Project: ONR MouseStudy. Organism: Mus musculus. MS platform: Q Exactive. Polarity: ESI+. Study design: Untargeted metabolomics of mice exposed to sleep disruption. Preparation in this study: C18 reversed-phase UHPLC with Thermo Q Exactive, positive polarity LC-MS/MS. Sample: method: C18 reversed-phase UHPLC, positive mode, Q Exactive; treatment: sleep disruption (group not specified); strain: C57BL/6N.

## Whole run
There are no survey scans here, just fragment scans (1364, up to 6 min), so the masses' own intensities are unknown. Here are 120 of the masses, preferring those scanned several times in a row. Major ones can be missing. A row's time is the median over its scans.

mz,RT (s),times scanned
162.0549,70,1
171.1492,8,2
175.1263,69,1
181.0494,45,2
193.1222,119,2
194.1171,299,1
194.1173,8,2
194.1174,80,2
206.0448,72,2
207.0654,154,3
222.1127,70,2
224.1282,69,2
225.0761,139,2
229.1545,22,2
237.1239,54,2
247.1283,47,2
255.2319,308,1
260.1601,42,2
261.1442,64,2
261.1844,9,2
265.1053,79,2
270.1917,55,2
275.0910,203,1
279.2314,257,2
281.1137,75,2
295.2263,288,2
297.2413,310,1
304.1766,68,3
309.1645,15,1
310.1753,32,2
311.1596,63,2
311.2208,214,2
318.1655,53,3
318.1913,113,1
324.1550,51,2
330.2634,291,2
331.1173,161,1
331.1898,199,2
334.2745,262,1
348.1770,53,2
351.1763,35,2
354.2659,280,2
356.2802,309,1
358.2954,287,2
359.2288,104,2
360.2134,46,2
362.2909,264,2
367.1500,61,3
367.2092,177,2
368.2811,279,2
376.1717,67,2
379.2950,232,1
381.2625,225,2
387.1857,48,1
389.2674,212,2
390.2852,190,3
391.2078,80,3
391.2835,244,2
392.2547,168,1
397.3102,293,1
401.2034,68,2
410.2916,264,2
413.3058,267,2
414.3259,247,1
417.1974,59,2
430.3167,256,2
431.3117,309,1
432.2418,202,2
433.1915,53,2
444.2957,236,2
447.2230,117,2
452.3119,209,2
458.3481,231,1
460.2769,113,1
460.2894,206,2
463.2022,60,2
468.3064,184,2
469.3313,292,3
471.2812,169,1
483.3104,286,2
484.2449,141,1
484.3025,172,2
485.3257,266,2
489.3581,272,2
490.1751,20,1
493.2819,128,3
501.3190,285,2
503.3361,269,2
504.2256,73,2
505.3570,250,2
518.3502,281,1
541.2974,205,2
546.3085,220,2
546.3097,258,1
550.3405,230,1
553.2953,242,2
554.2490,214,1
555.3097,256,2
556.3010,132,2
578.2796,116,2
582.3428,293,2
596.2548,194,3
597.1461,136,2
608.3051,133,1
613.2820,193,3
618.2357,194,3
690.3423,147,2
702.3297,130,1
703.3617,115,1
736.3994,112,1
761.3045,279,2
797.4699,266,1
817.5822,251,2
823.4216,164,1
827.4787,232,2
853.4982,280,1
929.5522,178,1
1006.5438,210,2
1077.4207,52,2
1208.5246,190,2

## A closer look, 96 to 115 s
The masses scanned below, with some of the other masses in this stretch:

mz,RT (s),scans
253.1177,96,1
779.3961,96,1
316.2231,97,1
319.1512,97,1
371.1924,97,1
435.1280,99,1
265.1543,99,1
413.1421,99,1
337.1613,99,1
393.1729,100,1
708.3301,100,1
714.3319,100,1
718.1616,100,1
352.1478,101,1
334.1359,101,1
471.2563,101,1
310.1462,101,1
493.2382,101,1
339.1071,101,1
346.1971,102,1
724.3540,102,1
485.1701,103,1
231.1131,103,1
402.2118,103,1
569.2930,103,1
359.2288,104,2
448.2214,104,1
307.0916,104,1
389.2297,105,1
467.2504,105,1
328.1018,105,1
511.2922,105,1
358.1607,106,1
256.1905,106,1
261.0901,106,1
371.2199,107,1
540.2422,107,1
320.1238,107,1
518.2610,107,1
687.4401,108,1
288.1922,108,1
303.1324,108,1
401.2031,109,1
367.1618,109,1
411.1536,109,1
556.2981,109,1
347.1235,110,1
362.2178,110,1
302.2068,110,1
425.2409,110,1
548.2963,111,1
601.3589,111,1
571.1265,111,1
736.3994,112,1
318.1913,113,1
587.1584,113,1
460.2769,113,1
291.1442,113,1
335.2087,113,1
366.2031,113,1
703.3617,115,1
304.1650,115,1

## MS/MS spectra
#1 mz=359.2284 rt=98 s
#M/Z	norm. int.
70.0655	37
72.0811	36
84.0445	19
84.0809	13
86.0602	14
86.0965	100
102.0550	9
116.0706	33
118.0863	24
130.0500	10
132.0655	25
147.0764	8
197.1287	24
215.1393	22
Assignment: Tentatively Gln-Val-Leu, CC(C)CC(NC(=O)C(NC(=O)C(N)CCC(N)=O)C(C)C)C(=O)O or a related isomer (C16H30N4O5, [M+H]+). A better scan would help confirm this.
Fragment ions: 215.1393 C10H19N2O3+; 197.1287 C10H17N2O2+; 147.0764 C5H11N2O3+; 132.0655 C5H10NO3+; 130.0500 C5H8NO3+; 118.0863 C5H12NO2+; 116.0706 C5H10NO2+; 102.0550 C4H8NO2+; 86.0965 C5H12N+; 86.0602 C4H8NO+; 84.0809 C5H10N+; 84.0445 C4H6NO+; 72.0811 C4H10N+; 70.0655 C4H8N+
Structure candidates for C16H30N4O5 [M+H]+, most likely first: Gln-Val-Leu, CC(C)CC(NC(=O)C(NC(=O)C(N)CCC(N)=O)C(C)C)C(=O)O (0.16); Gln-Val-Ile, CCC(C)C(NC(=O)C(NC(=O)C(N)CCC(N)=O)C(C)C)C(=O)O (0.09); Gln-Leu-Val, CC(C)CC(NC(=O)C(N)CCC(N)=O)C(=O)NC(C(=O)O)C(C)C (0.05); other (0.70)

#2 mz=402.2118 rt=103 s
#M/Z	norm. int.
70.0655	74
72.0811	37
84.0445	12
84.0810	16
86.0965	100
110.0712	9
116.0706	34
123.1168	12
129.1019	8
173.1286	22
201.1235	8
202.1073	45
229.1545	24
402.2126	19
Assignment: Likely formula C19H31NO8 ([M+H]+, ion C19H32NO8+). Likely class: Carboxylic acids and derivatives. A better scan would help confirm this.
Fragment ions: 402.2126 precursor; 202.1073 C9H16NO4+; 123.1168 C9H15+; 116.0706 C5H10NO2+; 86.0965 C5H12N+; 84.0810 C5H10N+; 84.0445 C4H6NO+; 72.0811 C4H10N+; 70.0655 C4H8N+
Structure candidates for C19H31NO8 [M+H]+, most likely first: CC1(C)CC(OC(=O)CCC(=O)O)CC(C)(C)N1CCOC(=O)CCC(=O)O (in silico) (0.18); other (0.82)

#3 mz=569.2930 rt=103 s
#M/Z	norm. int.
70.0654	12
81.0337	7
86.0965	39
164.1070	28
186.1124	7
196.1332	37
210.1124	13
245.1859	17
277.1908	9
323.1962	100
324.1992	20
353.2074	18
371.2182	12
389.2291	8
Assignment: Precursor loses C12H20O10 to 245.1859. By mass alone: 86.0965 C5H12N+, 81.0337 C5H5O+, 70.0654 C4H8N+. No confident formula. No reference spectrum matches.

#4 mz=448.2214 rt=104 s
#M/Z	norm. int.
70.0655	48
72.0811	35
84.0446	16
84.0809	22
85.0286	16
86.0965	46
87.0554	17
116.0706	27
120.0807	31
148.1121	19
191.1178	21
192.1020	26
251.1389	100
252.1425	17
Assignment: Best ion formula, uncertain: C21H30N5O6+. A better scan would help confirm this.
Fragment ions: 251.1389 C13H19N2O3+; 192.1020 C11H14NO2+; 191.1178 C11H15N2O+; 148.1121 C10H14N+; 120.0807 C8H10N+; 116.0706 C5H10NO2+; 87.0554 C3H7N2O+; 86.0965 C5H12N+; 85.0286 C4H5O2+; 84.0809 C5H10N+; 84.0446 C4H6NO+; 72.0811 C4H10N+; 70.0655 C4H8N+
Structure candidates for C21H29N5O6 [M+H]+, most likely first: CC(N)C(=O)NC(Cc1ccccc1)C(=O)NC(CC(N)=O)C(=O)N1CCCC1C(=O)O (in silico) (0.11); other (0.89)

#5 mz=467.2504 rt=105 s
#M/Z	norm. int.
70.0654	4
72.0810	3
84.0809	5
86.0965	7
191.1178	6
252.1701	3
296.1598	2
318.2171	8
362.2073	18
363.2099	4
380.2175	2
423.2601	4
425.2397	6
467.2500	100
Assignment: Best ion formula, uncertain: C22H35N4O7+.
Fragment ions: 467.2500 precursor; 425.2397 C20H33N4O6+ (loss of C2H2O); 423.2601 C21H35N4O5+ (loss of CO2); 380.2175 C19H30N3O5+ (loss of C3H5NO2); 362.2073 C19H28N3O4+; 318.2171 C18H28N3O2+; 296.1598 C14H22N3O4+; 252.1701 C13H22N3O2+; 191.1178 C11H15N2O+; 86.0965 C5H12N+; 84.0809 C5H10N+; 72.0810 C4H10N+; 70.0654 C4H8N+

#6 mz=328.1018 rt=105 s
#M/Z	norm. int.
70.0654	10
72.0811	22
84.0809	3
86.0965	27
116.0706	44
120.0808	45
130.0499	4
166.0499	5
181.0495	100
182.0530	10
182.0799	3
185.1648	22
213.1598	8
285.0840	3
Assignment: Likely formula C14H17NO8 ([M+H]+, ion C14H18NO8+). Likely class: Carboxylic acids and derivatives.
Fragment ions: 181.0495 C9H9O4+; 166.0499 C8H8NO3+; 120.0808 C8H10N+; 116.0706 C5H10NO2+; 86.0965 C5H12N+; 72.0811 C4H10N+; 70.0654 C4H8N+
Structure candidates for C14H17NO8 [M+H]+, most likely first: COc1cc(C(=O)NC(CCC(=O)O)C(=O)O)cc(OC)c1O (in silico) (0.21); other (0.79)

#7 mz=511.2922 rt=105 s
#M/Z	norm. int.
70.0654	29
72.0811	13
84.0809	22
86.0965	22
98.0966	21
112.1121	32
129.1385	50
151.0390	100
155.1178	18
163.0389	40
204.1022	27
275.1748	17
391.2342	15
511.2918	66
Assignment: Likely formula C28H38N4O5 ([M+H]+, ion C28H39N4O5+). A better scan would help confirm this.
Fragment ions: 511.2918 precursor; 391.2342 C20H31N4O4+; 275.1748 C16H23N2O2+; 204.1022 C12H14NO2+; 163.0389 C9H7O3+; 155.1178 C8H15N2O+; 151.0390 C8H7O3+; 129.1385 C7H17N2+; 112.1121 C7H14N+; 98.0966 C6H12N+; 86.0965 C5H12N+; 84.0809 C5H10N+; 72.0811 C4H10N+; 70.0654 C4H8N+
Structure candidates for C28H38N4O5 [M+H]+, most likely first: NCCCNCCCCNCCCN(C(=O)C=Cc1ccc(O)cc1)C(=O)C=Cc1ccc(O)c(O)c1 (0.19); O=C1CC(c2ccc(O)cc2)NCCCNCCCCN(C(=O)C=Cc2ccc(O)c(O)c2)CCCN1 (in silico) (0.05); other (0.76)

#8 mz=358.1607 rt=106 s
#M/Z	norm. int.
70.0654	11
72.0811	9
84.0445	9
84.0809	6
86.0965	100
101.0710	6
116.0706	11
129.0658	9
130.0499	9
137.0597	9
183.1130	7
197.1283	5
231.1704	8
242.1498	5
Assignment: Best ion formula, uncertain: C15H24N3O7+. Another ion of the same compound would help confirm this.
Fragment ions: 242.1498 C11H20N3O3+; 197.1283 C10H17N2O2+; 183.1130 C9H15N2O2+; 137.0597 C8H9O2+; 130.0499 C5H8NO3+; 129.0658 C5H9N2O2+; 116.0706 C5H10NO2+; 101.0710 C4H9N2O+; 86.0965 C5H12N+; 84.0809 C5H10N+; 84.0445 C4H6NO+; 72.0811 C4H10N+; 70.0654 C4H8N+

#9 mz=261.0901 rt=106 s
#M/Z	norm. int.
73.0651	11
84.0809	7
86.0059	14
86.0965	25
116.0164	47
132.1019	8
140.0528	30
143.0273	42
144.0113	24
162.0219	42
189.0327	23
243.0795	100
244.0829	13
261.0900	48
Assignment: Ion formula C10H17N2O4S+; adduct and structure open. Likely class: Carboxylic acids and derivatives.
Fragment ions: 261.0900 precursor; 243.0795 C10H15N2O3S+ (loss of H2O); 189.0327 C6H9N2O3S+ (loss of C4H8O); 162.0219 C5H8NO3S+ (loss of C5H9NO); 144.0113 C5H6NO2S+; 143.0273 C5H7N2OS+; 140.0528 C7H10NS+; 132.1019 C6H14NO2+; 116.0164 C4H6NOS+; 86.0965 C5H12N+; 86.0059 C3H4NS+; 84.0809 C5H10N+; 73.0651 C4H9O+

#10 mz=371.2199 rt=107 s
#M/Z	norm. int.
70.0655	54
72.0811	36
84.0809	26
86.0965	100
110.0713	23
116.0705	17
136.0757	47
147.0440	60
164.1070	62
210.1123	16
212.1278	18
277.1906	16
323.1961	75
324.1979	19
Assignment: Best ion formula, uncertain: C18H31N2O6+. Another ion of the same compound would help confirm this.
Fragment ions: 323.1961 C17H27N2O4+ (loss of CH4O2); 277.1906 C16H25N2O2+ (loss of C2H6O4); 212.1278 C11H18NO3+; 210.1123 C11H16NO3+; 164.1070 C10H14NO+; 147.0440 C9H7O2+; 136.0757 C8H10NO+; 116.0705 C5H10NO2+; 86.0965 C5H12N+; 84.0809 C5H10N+; 72.0811 C4H10N+; 70.0655 C4H8N+

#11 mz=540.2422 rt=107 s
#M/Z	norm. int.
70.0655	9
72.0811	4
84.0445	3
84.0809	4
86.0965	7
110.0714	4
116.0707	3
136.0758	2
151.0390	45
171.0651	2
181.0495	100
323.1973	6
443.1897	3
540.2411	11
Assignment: Likely formula C25H35N5O7 ([M+Na]+, ion C25H35N5NaO7+). Another ion of the same compound would help confirm this.
Fragment ions: 540.2411 precursor; 151.0390 C8H7O3+; 86.0965 C5H12N+; 84.0809 C5H10N+; 70.0655 C4H8N+

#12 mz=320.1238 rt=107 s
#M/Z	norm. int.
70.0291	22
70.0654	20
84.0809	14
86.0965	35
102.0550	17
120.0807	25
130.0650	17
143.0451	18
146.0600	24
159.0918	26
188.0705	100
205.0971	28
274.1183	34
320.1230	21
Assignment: Likely formula C15H17N3O5 ([M+H]+, ion C15H18N3O5+). Likely class: Carboxylic acids and derivatives.
Fragment ions: 320.1230 precursor; 274.1183 C14H16N3O3+ (loss of CH2O2); 205.0971 C11H13N2O2+; 188.0705 C11H10NO2+; 159.0918 C10H11N2+; 146.0600 C9H8NO+; 143.0451 C5H7N2O3+; 130.0650 C9H8N+; 120.0807 C8H10N+; 102.0550 C4H8NO2+; 86.0965 C5H12N+; 84.0809 C5H10N+; 70.0654 C4H8N+; 70.0291 C3H4NO+
Structure candidates for C15H17N3O5 [M+H]+, most likely first: aspartyltryptophan, NC(CC(=O)O)C(=O)NC(Cc1c[nH]c2ccccc12)C(=O)O (0.48); other (0.52)

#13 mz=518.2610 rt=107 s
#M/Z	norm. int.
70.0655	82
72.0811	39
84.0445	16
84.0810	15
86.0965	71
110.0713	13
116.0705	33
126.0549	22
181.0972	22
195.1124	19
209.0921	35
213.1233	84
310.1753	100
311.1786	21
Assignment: Comes out with scan 11, and the two masses fit one molecule, C25H35N5O7, as [M+Na]+ there and [M+H]+ here. That would make the ion C25H36N5O7+.
Fragment ions: 310.1753 C15H24N3O4+; 213.1233 C10H17N2O3+; 209.0921 C10H13N2O3+; 195.1124 C10H15N2O2+; 181.0972 C9H13N2O2+; 126.0549 C6H8NO2+; 116.0705 C5H10NO2+; 110.0713 C5H8N3+; 86.0965 C5H12N+; 84.0810 C5H10N+; 84.0445 C4H6NO+; 72.0811 C4H10N+; 70.0655 C4H8N+

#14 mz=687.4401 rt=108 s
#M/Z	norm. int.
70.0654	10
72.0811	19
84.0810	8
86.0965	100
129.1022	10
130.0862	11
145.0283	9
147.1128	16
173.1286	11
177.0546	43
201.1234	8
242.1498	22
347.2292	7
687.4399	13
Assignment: Likely formula C31H58N8O9 ([M+H]+, ion C31H59N8O9+). Likely class: Carboxylic acids and derivatives.
Fragment ions: 687.4399 precursor; 242.1498 C11H20N3O3+; 201.1234 C9H17N2O3+; 177.0546 C10H9O3+; 173.1286 C8H17N2O2+; 147.1128 C6H15N2O2+; 145.0283 C9H5O2+; 130.0862 C6H12NO2+; 129.1022 C6H13N2O+; 86.0965 C5H12N+; 84.0810 C5H10N+; 72.0811 C4H10N+; 70.0654 C4H8N+
Structure candidates for C31H58N8O9 [M+H]+, most likely first: CCC(C)C(N)C(=O)NC(CCC(N)=O)C(=O)NC(C(=O)NC(C(=O)NC(C(=O)NC(CCCCN)C(=O)O)C(C)C)C(C)O)C(C)C (in silico) (0.10); other (0.90)

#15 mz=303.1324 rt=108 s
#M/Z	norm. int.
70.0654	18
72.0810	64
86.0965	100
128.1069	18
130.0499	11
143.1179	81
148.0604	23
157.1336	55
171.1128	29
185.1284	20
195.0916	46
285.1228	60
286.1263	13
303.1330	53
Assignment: Best ion formula, uncertain: C16H19N2O4+. A better scan would help confirm this.
Fragment ions: 303.1330 precursor; 285.1228 C16H17N2O3+ (loss of H2O); 195.0916 C13H11N2+; 171.1128 C8H15N2O2+; 148.0604 C5H10NO4+; 130.0499 C5H8NO3+; 128.1069 C7H14NO+; 86.0965 C5H12N+; 72.0810 C4H10N+; 70.0654 C4H8N+

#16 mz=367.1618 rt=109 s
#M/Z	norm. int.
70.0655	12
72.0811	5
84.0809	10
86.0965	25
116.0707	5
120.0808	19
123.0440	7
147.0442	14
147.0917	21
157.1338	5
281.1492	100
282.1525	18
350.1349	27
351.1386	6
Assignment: Best ion formula, uncertain: C16H23N4O6+. A better scan would help confirm this.
Fragment ions: 350.1349 C16H20N3O6+ (loss of NH3); 281.1492 C14H21N2O4+ (loss of C2H2N2O2); 157.1338 C8H17N2O+; 147.0917 C9H11N2+; 147.0442 C9H7O2+; 123.0440 C7H7O2+; 120.0808 C8H10N+; 116.0707 C5H10NO2+; 86.0965 C5H12N+; 84.0809 C5H10N+; 72.0811 C4H10N+; 70.0655 C4H8N+

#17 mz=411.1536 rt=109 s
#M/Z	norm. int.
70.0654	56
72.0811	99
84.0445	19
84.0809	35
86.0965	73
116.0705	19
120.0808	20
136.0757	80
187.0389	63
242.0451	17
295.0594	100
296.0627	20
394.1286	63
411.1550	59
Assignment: Precursor loses NH3 to 394.1286. By mass alone: 120.0808 C8H10N+, 116.0705 C5H10NO2+, 86.0965 C5H12N+, 84.0809 C5H10N+, 84.0445 C4H6NO+, 72.0811 C4H10N+, 70.0654 C4H8N+. Tentative formulas, best first: C22H23N2O6+, score 0.50; C14H27N4O8S+, score 0.38. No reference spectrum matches.

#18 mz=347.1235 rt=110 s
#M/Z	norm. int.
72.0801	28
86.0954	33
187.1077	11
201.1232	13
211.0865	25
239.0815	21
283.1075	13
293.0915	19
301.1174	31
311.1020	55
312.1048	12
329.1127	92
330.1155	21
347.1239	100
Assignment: Best ion formula, uncertain: C17H19N2O6+.
Fragment ions: 347.1239 precursor; 329.1127 C17H17N2O5+ (loss of H2O); 311.1020 C17H15N2O4+ (loss of 2 H2O); 301.1174 C16H17N2O4+ (loss of CH2O2); 293.0915 C17H13N2O3+ (loss of 3 H2O); 283.1075 C16H15N2O3+ (loss of CH2O2 + H2O); 239.0815 C14H11N2O2+; 211.0865 C13H11N2O+; 72.0801 C4H10N+
Structure candidates for C17H18N2O6 [M+H]+, most likely first: O=C(O)c1cc2c([nH]c3ccccc32)c(C(O)CC(O)C(O)CO)n1 (in silico) (0.11); other (0.89)

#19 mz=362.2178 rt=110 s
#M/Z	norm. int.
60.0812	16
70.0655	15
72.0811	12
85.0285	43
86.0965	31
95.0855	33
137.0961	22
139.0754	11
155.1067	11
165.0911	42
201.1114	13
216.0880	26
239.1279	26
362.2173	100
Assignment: Likely the lipid CAR 10:1;O3 (C17H31NO7, [M+H]+).
Fragment ions: 362.2173 precursor; 201.1114 C10H17O4+; 165.0911 C10H13O2+; 155.1067 C9H15O2+; 139.0754 C8H11O2+; 137.0961 C9H13O+; 95.0855 C7H11+; 86.0965 C5H12N+; 85.0285 C4H5O2+; 72.0811 C4H10N+; 70.0655 C4H8N+; 60.0812 C3H10N+

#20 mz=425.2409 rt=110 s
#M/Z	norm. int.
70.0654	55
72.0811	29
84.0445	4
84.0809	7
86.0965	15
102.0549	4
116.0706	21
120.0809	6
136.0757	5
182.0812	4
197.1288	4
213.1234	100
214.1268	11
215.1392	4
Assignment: Ion formula C20H33N4O6+; adduct and structure open. Likely class: Polypeptides.
Fragment ions: 213.1234 C10H17N2O3+; 197.1288 C10H17N2O2+; 182.0812 C9H12NO3+; 136.0757 C8H10NO+; 120.0809 C8H10N+; 116.0706 C5H10NO2+; 102.0549 C4H8NO2+; 86.0965 C5H12N+; 84.0809 C5H10N+; 84.0445 C4H6NO+; 72.0811 C4H10N+; 70.0654 C4H8N+

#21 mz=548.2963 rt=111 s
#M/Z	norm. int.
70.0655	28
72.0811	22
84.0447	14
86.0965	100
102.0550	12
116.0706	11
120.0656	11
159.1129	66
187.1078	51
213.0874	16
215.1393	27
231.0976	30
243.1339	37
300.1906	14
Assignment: Likely formula C23H41N5O10 ([M+H]+, ion C23H42N5O10+). Likely class: Carboxylic acids and derivatives.
Fragment ions: 300.1906 C14H26N3O4+; 243.1339 C11H19N2O4+; 231.0976 C9H15N2O5+; 215.1393 C10H19N2O3+; 213.0874 C9H13N2O4+; 187.1078 C8H15N2O3+; 159.1129 C7H15N2O2+; 120.0656 C4H10NO3+; 116.0706 C5H10NO2+; 102.0550 C4H8NO2+; 86.0965 C5H12N+; 84.0447 C4H6NO+; 72.0811 C4H10N+; 70.0655 C4H8N+
Structure candidates for C23H41N5O10 [M+H]+, most likely first: CC(C)CC(NC(=O)C(NC(=O)C(N)CO)C(C)C)C(=O)NC(CCC(=O)O)C(=O)NC(C(=O)O)C(C)O (in silico) (0.14); other (0.86)

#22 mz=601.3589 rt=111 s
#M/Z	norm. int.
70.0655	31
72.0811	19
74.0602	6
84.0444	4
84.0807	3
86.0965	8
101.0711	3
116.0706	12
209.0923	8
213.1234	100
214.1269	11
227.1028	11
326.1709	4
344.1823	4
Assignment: Best ion formula, uncertain: C27H49N6O9+.
Fragment ions: 326.1709 C15H24N3O5+; 213.1234 C10H17N2O3+; 209.0923 C10H13N2O3+; 116.0706 C5H10NO2+; 86.0965 C5H12N+; 74.0602 C3H8NO+; 72.0811 C4H10N+; 70.0655 C4H8N+

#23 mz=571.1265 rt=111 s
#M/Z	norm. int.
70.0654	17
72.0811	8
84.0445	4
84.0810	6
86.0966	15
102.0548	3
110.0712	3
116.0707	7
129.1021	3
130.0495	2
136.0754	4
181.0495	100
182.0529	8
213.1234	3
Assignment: By mass alone: 116.0707 C5H10NO2+, 86.0966 C5H12N+, 84.0810 C5H10N+, 72.0811 C4H10N+, 70.0654 C4H8N+. Tentative formulas, best first: C19H27N2O18+, score 0.25. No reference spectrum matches.

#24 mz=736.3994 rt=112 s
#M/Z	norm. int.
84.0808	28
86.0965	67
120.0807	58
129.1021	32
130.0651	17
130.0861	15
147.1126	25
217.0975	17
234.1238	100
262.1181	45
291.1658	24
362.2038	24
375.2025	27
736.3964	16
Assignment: Likely formula C33H53N9O10 ([M+H]+, ion C33H54N9O10+). Likely class: Polypeptides.
Fragment ions: 736.3964 precursor; 291.1658 C11H23N4O5+; 262.1181 C13H16N3O3+; 234.1238 C12H16N3O2+; 217.0975 C12H13N2O2+; 147.1126 C6H15N2O2+; 130.0861 C6H12NO2+; 130.0651 C9H8N+; 129.1021 C6H13N2O+; 120.0807 C8H10N+; 86.0965 C5H12N+; 84.0808 C5H10N+
Structure candidates for C33H53N9O10 [M+H]+, most likely first: CC(C)CC(NC(=O)C(Cc1ccccc1)NC(=O)C(N)CC(N)=O)C(=O)NC(C)C(=O)NCC(=O)NC(CO)C(=O)NC(CCCCN)C(=O)O (in silico) (0.16); other (0.84)

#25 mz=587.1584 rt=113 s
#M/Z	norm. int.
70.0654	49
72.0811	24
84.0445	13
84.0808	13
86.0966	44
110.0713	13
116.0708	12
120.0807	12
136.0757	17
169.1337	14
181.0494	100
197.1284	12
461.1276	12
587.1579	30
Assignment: By mass alone: 120.0807 C8H10N+, 116.0708 C5H10NO2+, 110.0713 C5H8N3+, 86.0966 C5H12N+, 84.0808 C5H10N+, 84.0445 C4H6NO+, 72.0811 C4H10N+, 70.0654 C4H8N+. No confident formula. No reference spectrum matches.

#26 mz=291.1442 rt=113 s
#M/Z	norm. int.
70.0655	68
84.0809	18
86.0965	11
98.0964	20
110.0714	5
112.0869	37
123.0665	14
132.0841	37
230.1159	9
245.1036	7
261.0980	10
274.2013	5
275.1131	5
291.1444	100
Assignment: Best ion formula, uncertain: C14H19N4O3+. This spectrum alone may not be enough to confirm it.
Fragment ions: 291.1444 precursor; 275.1131 C13H15N4O3+ (loss of CH4); 261.0980 C12H13N4O3+ (loss of C2H6); 245.1036 C12H13N4O2+ (loss of C2H6O); 230.1159 C12H14N4O+•; 123.0665 C5H7N4+; 112.0869 C5H10N3+; 110.0714 C5H8N3+; 98.0964 C6H12N+; 86.0965 C5H12N+; 84.0809 C5H10N+; 70.0655 C4H8N+
Structure candidates for C14H18N4O3 [M+H]+, most likely first: N=C(N)NCC(O)CC(=O)NC(=O)C=Cc1ccccc1 (in silico) (0.11); other (0.89)

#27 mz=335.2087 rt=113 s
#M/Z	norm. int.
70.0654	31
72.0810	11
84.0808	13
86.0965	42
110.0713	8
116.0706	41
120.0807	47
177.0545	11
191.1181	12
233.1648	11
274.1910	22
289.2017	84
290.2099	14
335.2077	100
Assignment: Best ion formula, uncertain: C17H27N4O3+. A better scan would help confirm this.
Fragment ions: 335.2077 precursor; 290.2099 C16H26N4O+•; 289.2017 C16H25N4O+ (loss of CH2O2); 274.1910 C16H24N3O+ (loss of CH3NO2); 233.1648 C14H21N2O+; 191.1181 C11H15N2O+; 177.0545 C10H9O3+; 120.0807 C8H10N+; 116.0706 C5H10NO2+; 110.0713 C5H8N3+; 86.0965 C5H12N+; 84.0808 C5H10N+; 72.0810 C4H10N+; 70.0654 C4H8N+

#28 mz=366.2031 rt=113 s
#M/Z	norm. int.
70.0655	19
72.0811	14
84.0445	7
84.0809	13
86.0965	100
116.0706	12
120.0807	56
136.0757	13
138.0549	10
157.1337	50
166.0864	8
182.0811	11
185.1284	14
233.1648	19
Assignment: Likely formula C18H27N3O5 ([M+H]+, ion C18H28N3O5+). Likely class: Polypeptides.
Fragment ions: 233.1648 C14H21N2O+; 185.1284 C9H17N2O2+; 182.0811 C9H12NO3+; 166.0864 C9H12NO2+; 157.1337 C8H17N2O+; 138.0549 C7H8NO2+; 136.0757 C8H10NO+; 120.0807 C8H10N+; 116.0706 C5H10NO2+; 86.0965 C5H12N+; 84.0809 C5H10N+; 84.0445 C4H6NO+; 72.0811 C4H10N+; 70.0655 C4H8N+
Structure candidates for C18H27N3O5 [M+H]+, most likely first: Ile-Ala-Tyr, CCC(C)C(N)C(=O)NC(C)C(=O)NC(Cc1ccc(O)cc1)C(=O)O (0.17); Ala-Ile-Tyr, CCC(C)C(NC(=O)C(C)N)C(=O)NC(Cc1ccc(O)cc1)C(=O)O (0.10); Leu-Ala-Tyr, CC(C)CC(N)C(=O)NC(C)C(=O)NC(Cc1ccc(O)cc1)C(=O)O (0.06); other (0.67)

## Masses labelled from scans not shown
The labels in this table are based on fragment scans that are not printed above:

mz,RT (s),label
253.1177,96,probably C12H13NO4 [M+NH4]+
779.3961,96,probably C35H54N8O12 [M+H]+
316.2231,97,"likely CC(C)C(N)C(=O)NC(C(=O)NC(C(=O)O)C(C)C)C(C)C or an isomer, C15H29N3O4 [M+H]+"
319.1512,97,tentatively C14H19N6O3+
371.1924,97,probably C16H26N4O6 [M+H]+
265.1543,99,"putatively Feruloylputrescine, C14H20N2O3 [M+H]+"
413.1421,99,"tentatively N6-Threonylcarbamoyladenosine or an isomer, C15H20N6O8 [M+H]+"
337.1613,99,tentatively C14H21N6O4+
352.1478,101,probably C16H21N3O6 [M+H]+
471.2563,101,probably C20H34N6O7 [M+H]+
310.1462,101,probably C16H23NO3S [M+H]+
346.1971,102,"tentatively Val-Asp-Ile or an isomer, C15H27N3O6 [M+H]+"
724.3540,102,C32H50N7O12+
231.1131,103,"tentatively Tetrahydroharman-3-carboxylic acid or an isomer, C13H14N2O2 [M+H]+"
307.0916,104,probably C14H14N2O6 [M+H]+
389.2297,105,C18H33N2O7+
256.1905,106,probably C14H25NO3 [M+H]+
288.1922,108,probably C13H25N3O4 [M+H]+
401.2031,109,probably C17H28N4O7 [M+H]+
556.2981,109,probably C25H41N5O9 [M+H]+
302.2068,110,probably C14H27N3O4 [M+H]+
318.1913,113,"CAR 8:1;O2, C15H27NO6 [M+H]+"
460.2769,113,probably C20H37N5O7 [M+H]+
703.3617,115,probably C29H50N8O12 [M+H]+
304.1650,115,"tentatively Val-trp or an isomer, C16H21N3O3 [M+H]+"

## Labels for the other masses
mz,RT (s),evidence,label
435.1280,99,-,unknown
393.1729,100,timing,probably [M+Na]+ of the molecule that gives 371.1924 (C16H26N4O6)
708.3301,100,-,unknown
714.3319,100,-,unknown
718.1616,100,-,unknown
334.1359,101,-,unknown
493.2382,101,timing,probably [M+Na]+ of the molecule that gives 471.2563 (C20H34N6O7)
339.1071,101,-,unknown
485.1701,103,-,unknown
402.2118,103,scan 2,probably C19H31NO8 [M+H]+
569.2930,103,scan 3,unknown
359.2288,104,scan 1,"tentatively Gln-Val-Leu or an isomer, C16H30N4O5 [M+H]+"
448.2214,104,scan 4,tentatively C21H30N5O6+
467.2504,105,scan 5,tentatively C22H35N4O7+
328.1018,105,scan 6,probably C14H17NO8 [M+H]+
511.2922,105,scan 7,probably C28H38N4O5 [M+H]+
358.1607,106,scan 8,tentatively C15H24N3O7+
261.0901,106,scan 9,C10H17N2O4S+
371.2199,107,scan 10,tentatively C18H31N2O6+
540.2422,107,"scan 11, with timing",probably [M+Na]+ of the molecule that gives 518.2610 (C25H35N5O7)
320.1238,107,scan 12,probably C15H17N3O5 [M+H]+
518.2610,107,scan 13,probably C25H35N5O7 [M+H]+
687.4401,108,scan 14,probably C31H58N8O9 [M+H]+
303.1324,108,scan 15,tentatively C16H19N2O4+
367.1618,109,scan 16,tentatively C16H23N4O6+
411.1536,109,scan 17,unknown
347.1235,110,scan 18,tentatively C17H19N2O6+
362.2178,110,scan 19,"likely CAR 10:1;O3, C17H31NO7 [M+H]+"
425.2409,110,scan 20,C20H33N4O6+
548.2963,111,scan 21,probably C23H41N5O10 [M+H]+
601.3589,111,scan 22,tentatively C27H49N6O9+
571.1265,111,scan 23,unknown
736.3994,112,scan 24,probably C33H53N9O10 [M+H]+
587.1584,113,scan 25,unknown
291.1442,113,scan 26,tentatively C14H19N4O3+
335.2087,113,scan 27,tentatively C17H27N4O3+
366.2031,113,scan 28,probably C18H27N3O5 [M+H]+

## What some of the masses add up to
- At 97 s, 2 masses probably come from one molecule, C16H26N4O6: 371.1924 [M+H]+ and 393.1729 [M+Na]+.
- At 101 s, 2 masses probably come from one molecule, C20H34N6O7: 471.2563 [M+H]+ and 493.2382 [M+Na]+.
- At 107 s, 2 masses probably come from one molecule, C25H35N5O7: 518.2610 [M+H]+ and 540.2422 [M+Na]+.